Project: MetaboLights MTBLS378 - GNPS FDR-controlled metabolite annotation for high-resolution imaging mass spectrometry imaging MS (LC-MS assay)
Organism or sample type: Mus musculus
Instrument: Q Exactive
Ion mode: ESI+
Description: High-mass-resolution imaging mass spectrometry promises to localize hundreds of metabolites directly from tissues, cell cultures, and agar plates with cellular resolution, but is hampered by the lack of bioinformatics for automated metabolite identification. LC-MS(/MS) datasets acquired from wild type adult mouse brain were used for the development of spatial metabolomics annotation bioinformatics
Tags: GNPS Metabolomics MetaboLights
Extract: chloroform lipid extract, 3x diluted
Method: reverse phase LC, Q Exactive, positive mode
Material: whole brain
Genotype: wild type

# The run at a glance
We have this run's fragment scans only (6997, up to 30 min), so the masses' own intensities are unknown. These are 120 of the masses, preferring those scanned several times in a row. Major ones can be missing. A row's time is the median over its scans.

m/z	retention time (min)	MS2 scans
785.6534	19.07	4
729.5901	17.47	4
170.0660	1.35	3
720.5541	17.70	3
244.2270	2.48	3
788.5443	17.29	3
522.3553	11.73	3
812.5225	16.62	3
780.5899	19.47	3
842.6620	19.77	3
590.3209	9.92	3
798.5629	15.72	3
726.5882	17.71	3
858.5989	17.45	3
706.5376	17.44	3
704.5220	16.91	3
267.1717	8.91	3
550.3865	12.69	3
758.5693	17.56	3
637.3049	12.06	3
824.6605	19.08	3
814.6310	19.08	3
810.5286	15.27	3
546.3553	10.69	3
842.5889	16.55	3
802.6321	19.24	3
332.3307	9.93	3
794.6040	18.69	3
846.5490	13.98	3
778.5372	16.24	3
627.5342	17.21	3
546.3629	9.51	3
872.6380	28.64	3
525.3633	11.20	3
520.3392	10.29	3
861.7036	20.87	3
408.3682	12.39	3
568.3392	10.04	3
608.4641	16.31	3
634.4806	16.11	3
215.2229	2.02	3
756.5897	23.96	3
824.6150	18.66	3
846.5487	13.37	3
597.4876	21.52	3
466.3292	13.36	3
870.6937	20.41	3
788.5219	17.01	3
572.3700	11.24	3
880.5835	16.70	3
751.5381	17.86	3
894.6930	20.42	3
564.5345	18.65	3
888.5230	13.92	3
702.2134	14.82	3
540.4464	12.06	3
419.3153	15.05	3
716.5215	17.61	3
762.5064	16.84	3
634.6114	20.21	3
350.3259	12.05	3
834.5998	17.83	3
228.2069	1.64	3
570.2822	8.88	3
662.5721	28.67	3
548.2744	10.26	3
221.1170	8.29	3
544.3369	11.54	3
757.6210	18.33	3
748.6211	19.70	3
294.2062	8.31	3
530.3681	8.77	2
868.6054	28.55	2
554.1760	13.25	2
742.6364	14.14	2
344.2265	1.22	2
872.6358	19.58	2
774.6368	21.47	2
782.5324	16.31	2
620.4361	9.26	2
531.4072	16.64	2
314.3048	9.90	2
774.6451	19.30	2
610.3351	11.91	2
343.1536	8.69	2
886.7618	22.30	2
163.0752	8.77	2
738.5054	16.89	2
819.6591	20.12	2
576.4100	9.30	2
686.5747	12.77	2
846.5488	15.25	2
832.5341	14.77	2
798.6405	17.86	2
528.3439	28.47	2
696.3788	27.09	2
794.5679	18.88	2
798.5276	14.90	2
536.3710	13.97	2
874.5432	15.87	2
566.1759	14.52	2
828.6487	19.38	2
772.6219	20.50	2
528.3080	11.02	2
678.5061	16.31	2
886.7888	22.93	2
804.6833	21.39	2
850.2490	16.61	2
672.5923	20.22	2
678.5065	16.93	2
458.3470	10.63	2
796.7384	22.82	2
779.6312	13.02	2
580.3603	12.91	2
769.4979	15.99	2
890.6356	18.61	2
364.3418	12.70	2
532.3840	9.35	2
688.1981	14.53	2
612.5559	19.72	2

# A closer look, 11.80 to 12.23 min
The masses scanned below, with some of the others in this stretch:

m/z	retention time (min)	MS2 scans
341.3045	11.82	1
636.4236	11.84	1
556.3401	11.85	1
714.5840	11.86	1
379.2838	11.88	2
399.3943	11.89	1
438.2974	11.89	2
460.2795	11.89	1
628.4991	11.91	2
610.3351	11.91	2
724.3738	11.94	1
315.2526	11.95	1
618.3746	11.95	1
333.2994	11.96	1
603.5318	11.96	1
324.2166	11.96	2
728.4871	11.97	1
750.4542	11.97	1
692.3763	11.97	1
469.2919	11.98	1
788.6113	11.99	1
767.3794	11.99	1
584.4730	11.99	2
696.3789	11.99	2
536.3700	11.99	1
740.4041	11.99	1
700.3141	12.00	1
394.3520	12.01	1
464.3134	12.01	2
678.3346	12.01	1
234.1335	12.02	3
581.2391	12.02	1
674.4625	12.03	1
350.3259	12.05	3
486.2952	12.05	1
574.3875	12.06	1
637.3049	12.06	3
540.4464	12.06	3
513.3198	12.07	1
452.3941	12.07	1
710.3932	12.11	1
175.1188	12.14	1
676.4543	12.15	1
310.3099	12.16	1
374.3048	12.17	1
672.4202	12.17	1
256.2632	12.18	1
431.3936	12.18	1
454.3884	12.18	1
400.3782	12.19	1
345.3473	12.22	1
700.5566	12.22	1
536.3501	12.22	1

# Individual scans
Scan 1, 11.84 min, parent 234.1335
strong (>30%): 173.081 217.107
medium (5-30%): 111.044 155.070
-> [M+NH4]+ of C10H16O5; probably Lactone G (AA-DEG), O=C1CCCCC(=O)OCCOCCO1 or a near isomer.
Chance of each structure for C10H16O5 [M+NH4]+: 0.42 Lactone G (AA-DEG), O=C1CCCCC(=O)OCCOCCO1 | 0.58 none of these
Peak assignments: 111.044 C6H7O2+ | 155.070 C8H11O3+ | 173.081 C8H13O4+ | 217.107 C10H17O5+

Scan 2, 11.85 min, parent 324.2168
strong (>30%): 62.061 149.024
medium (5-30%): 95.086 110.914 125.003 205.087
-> Best ion formula, uncertain: C18H30NO4+.
Peak assignments: 62.061 C2H8NO+ | 95.086 C7H11+ | 149.024 C8H5O3+

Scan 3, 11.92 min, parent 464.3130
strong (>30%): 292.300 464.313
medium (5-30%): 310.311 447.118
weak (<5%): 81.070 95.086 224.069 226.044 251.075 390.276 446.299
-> [M+H]+ of C23H46NO6P. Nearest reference: LPE O-18:2; the fit is partial. The chain is known only by its carbons and double bonds. Compound class: ether lysophosphatidylethanolamine.
Peak assignments: 81.070 C6H9+ | 95.086 C7H11+ | 292.300 C20H38N+ | 310.311 C20H40NO+ | 464.313 C23H47NO6P+ precursor

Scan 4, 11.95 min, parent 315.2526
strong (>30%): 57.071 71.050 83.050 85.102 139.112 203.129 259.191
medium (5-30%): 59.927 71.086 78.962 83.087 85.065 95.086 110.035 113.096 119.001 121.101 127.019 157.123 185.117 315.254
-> [M+H]+ of C18H34O4; probably Dibutyl sebacate, CCCCOC(=O)CCCCCCCCC(=O)OCCCC or a near isomer. Class: Fatty Acyls.
Chance of each structure for C18H34O4 [M+H]+: 0.41 Dibutyl sebacate, CCCCOC(=O)CCCCCCCCC(=O)OCCCC | 0.09 10-octoxy-10-oxodecanoic acid, CCCCCCCCOC(=O)CCCCCCCCC(=O)O | 0.04 bis(2-methylpropyl) decanedioate, CC(C)COC(=O)CCCCCCCCC(=O)OCC(C)C | 0.46 none of these
Peak assignments: 57.071 C4H9+ | 71.050 C4H7O+ | 71.086 C5H11+ | 83.050 C5H7O+ | 83.087 C6H11+ | 85.065 C5H9O+ | 85.102 C6H13+ | 95.086 C7H11+ | 113.096 C7H13O+ | 121.101 C9H13+ | 139.112 C9H15O+ | 157.123 C9H17O2+ | 203.129 C10H19O4+ | 259.191 C14H27O4+ | 315.254 C18H35O4+ precursor

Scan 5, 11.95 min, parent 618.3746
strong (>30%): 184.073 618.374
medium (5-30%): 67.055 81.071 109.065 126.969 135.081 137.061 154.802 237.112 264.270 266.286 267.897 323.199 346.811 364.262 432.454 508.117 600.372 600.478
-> By mass alone: 135.081 C9H11O+, 109.065 C7H9O+, 81.071 C6H9+, 67.055 C5H7+. Formula candidates: C33H52N3O8+, score 0.09. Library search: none.

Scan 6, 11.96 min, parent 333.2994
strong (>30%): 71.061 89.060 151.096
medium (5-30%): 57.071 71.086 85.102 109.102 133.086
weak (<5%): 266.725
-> Tentatively 2-[2-(2-tridecoxyethoxy)ethoxy]ethanol, CCCCCCCCCCCCCOCCOCCOCCO or a related isomer (C19H40O4, [M+H]+). Class: Organooxygen compounds.
Peak assignments: 57.071 C4H9+ | 71.086 C5H11+ | 85.102 C6H13+ | 109.102 C8H13+ | 151.096 C6H15O4+

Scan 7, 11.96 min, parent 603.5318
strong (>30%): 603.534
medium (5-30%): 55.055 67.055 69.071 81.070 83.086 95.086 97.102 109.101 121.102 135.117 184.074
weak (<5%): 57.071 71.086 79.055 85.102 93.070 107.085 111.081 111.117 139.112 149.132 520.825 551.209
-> By mass alone: 135.117 C10H15+, 121.102 C9H13+, 111.117 C8H15+, 111.081 C7H11O+, 109.101 C8H13+, 107.085 C8H11+, 97.102 C7H13+, 95.086 C7H11+, 93.070 C7H9+, 85.102 C6H13+, 83.086 C6H11+, 81.070 C6H9+, 79.055 C6H7+, 71.086 C5H11+, 69.071 C5H9+, 67.055 C5H7+, 55.055 C4H7+. Formula candidates: C39H71O4+, score 0.35; C34H71N2O6+, score 0.23; C37H72NaO4+, score 0.09. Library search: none.

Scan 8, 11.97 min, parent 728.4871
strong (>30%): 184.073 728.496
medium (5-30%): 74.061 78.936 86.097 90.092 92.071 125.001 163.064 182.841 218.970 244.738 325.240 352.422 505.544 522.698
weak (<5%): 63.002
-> By mass alone: 92.071 C3H10NO2+, 90.092 C4H12NO+, 86.097 C5H12N+, 74.061 C3H8NO+. Formula candidates: C39H71NO9P+, score 0.20. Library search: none.

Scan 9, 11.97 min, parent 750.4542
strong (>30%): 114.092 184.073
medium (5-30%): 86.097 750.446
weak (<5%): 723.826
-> By mass alone: 114.092 C6H12NO+, 86.097 C5H12N+. Formula candidates: C37H69NO12P+, score 0.48; C42H65NNaO9+, score 0.09. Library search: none.

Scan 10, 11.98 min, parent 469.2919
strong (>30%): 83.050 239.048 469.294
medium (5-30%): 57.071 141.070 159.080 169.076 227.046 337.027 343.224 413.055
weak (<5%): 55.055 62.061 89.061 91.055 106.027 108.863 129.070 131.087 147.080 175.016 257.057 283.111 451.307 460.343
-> By mass alone: 131.087 C10H11+, 129.070 C10H9+, 91.055 C7H7+, 89.061 C4H9O2+, 83.050 C5H7O+, 62.061 C2H8NO+, 57.071 C4H9+. Formula: undetermined. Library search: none.

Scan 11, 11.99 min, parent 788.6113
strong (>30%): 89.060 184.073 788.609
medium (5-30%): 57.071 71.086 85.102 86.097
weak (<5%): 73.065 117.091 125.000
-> By mass alone: 89.060 C4H9O2+, 86.097 C5H12N+, 85.102 C6H13+, 71.086 C5H11+. Formula: undetermined. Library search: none.

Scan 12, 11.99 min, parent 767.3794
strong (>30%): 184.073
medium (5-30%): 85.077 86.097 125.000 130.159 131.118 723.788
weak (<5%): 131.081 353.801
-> By mass alone: 131.118 C6H15N2O+, 130.159 C8H20N+, 86.097 C5H12N+, 85.077 C4H9N2+. Formula: undetermined. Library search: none.

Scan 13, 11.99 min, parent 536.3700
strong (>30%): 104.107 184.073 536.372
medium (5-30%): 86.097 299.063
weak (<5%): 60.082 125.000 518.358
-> LPC 19:1, C27H54NO7P, [M+H]+; lysophosphatidylcholine by its class-specific fragments.
Peak assignments: 60.082 C3H10N+ | 86.097 C5H12N+ | 104.107 C5H14NO+ | 125.000 C2H6O4P+ | 536.372 C27H55NO7P+ precursor

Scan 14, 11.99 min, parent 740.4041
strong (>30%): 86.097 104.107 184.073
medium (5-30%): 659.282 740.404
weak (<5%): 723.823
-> By mass alone: 104.107 C5H14NO+, 86.097 C5H12N+. Formula: undetermined. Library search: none.

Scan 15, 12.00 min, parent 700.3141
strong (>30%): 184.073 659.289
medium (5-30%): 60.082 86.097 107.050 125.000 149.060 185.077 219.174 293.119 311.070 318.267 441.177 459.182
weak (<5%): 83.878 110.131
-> By mass alone: 107.050 C7H7O+, 86.097 C5H12N+. Formula: undetermined. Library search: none.

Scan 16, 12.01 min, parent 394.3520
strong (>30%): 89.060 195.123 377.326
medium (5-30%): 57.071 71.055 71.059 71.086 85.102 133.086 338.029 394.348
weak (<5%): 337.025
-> C21H48NO5+; most likely C21H44O5 as [M+NH4]+. No structure assigned. Class: Organooxygen compounds.
Chance of each structure for C21H44O5 [M+NH4]+: 0.13 2-[2-[2-(2-tridecoxyethoxy)ethoxy]ethoxy]ethanol, CCCCCCCCCCCCCOCCOCCOCCOCCO | 0.03 2-[2-[2-[2-(11-methyldodecoxy)ethoxy]ethoxy]ethoxy]ethanol, CC(C)CCCCCCCCCCOCCOCCOCCOCCO | 0.84 none of these
Peak assignments: 57.071 C4H9+ | 71.086 C5H11+ | 85.102 C6H13+ | 195.123 C8H19O5+

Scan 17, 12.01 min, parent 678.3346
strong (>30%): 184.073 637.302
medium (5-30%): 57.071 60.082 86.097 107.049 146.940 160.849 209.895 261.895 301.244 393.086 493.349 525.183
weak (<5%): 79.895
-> Best ion formula, uncertain: C35H54NO8P2+. Another ion of the same compound would help confirm this.
Peak assignments: 57.071 C4H9+ | 60.082 C3H10N+ | 86.097 C5H12N+ | 107.049 C7H7O+ | 146.940 C3HO3P2+ | 393.086 C15H23O8P2+ | 525.183 C25H35O8P2+

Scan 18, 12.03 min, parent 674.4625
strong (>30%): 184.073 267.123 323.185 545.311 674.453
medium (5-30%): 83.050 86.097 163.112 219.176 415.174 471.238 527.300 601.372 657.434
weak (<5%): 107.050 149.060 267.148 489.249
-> By mass alone: 163.112 C11H15O+, 86.097 C5H12N+, 83.050 C5H7O+. Formula: undetermined. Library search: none.

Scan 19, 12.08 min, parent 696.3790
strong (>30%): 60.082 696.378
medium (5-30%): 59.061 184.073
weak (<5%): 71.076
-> By mass alone: 60.082 C3H10N+, 59.061 C2H7N2+. Formula candidates: C45H50N3O4+, score 0.11. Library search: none.

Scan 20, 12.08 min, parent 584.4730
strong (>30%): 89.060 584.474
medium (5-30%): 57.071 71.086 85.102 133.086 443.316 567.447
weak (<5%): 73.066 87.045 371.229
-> Tentatively CCCCCCCCCCCCCCOCCOCCOCCOCCOCCOCCOCCOCCO or a related isomer (C30H62O9, [M+NH4]+). Class: Organooxygen compounds.
Peak assignments: 57.071 C4H9+ | 71.086 C5H11+ | 73.066 C4H9O+ | 85.102 C6H13+ | 87.045 C4H7O2+ | 89.060 C4H9O2+ | 133.086 C6H13O3+ | 371.229 C16H35O9+ | 567.447 C30H63O9+ | 584.474 C30H66NO9+ precursor

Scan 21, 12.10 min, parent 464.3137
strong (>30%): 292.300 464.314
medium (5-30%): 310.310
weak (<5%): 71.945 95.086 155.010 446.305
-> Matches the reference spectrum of LPE O-18:2: C23H46NO6P, ion [M+H]+. Double-bond position and branching are not determined. Class: ether lysophosphatidylethanolamine.
Peak assignments: 95.086 C7H11+ | 292.300 C20H38N+ | 464.314 C23H47NO6P+ precursor

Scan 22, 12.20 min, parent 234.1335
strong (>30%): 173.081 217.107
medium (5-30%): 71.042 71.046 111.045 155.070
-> Composition C10H20NO5+; not identified further.
Peak assignments: 111.045 C6H7O2+ | 155.070 C8H11O3+ | 173.081 C8H13O4+ | 217.107 C10H17O5+

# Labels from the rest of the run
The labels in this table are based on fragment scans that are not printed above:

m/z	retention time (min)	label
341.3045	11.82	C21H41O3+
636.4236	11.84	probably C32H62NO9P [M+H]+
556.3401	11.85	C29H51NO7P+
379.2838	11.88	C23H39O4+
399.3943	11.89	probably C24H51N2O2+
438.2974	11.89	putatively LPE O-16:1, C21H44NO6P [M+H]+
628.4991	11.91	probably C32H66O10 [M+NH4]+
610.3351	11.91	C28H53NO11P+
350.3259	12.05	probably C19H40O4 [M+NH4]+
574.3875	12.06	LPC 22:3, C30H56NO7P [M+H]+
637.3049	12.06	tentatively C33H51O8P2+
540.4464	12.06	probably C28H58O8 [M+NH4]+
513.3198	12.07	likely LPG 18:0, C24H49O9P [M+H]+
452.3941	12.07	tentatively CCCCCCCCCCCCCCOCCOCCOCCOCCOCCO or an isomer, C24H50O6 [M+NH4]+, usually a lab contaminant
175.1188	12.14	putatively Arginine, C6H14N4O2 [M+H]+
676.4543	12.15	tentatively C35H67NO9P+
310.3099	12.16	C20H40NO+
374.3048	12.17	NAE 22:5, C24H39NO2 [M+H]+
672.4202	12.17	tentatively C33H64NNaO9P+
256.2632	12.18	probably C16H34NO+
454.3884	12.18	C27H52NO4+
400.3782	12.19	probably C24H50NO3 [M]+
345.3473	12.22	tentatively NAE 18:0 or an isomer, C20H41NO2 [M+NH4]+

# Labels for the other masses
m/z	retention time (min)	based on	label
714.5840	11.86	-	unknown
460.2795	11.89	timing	probably [M+Na]+ of the molecule that gives 438.2974 (putatively LPE O-16:1)
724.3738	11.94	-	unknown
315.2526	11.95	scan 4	likely Dibutyl sebacate or an isomer, C18H34O4 [M+H]+, usually a lab contaminant
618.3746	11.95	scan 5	unknown
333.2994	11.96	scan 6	tentatively 2-[2-(2-tridecoxyethoxy)ethoxy]ethanol or an isomer, C19H40O4 [M+H]+, usually a lab contaminant
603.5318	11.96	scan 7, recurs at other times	unknown (perhaps background, or a peak's tail)
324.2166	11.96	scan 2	tentatively C18H30NO4+
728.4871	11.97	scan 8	unknown
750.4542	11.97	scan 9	unknown
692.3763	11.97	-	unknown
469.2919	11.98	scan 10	unknown
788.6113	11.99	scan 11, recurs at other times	unknown (perhaps background, or a peak's tail)
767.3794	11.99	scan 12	unknown
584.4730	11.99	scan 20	tentatively CCCCCCCCCCCCCCOCCOCCOCCOCCOCCOCCOCCOCCO or an isomer, C30H62O9 [M+NH4]+, usually a lab contaminant
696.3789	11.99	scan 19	unknown
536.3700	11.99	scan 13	LPC 19:1, C27H54NO7P [M+H]+
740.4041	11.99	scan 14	unknown
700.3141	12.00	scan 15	unknown
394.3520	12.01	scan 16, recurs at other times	probably C21H44O5 [M+NH4]+ (perhaps background, or a peak's tail)
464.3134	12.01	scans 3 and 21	putatively LPE O-18:2, C23H46NO6P [M+H]+
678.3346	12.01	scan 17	tentatively C35H54NO8P2+
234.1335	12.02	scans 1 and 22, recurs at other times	likely Lactone G (AA-DEG) or an isomer, C10H16O5 [M+NH4]+, usually a lab contaminant (perhaps background, or a peak's tail)
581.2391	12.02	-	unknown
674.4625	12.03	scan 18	unknown
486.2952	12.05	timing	probably [M+Na]+ of the molecule that gives 464.3134 (putatively LPE O-18:2)
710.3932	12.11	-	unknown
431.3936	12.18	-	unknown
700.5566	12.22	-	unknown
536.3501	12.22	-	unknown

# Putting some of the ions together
- At 11.89 min, 2 masses probably come from one molecule, putatively LPE O-16:1 (C21H44NO6P): 438.2974 [M+H]+ and 460.2795 [M+Na]+.
- At 12.01 min, 2 masses probably come from one molecule, putatively LPE O-18:2 (C23H46NO6P): 464.3134 [M+H]+ and 486.2952 [M+Na]+.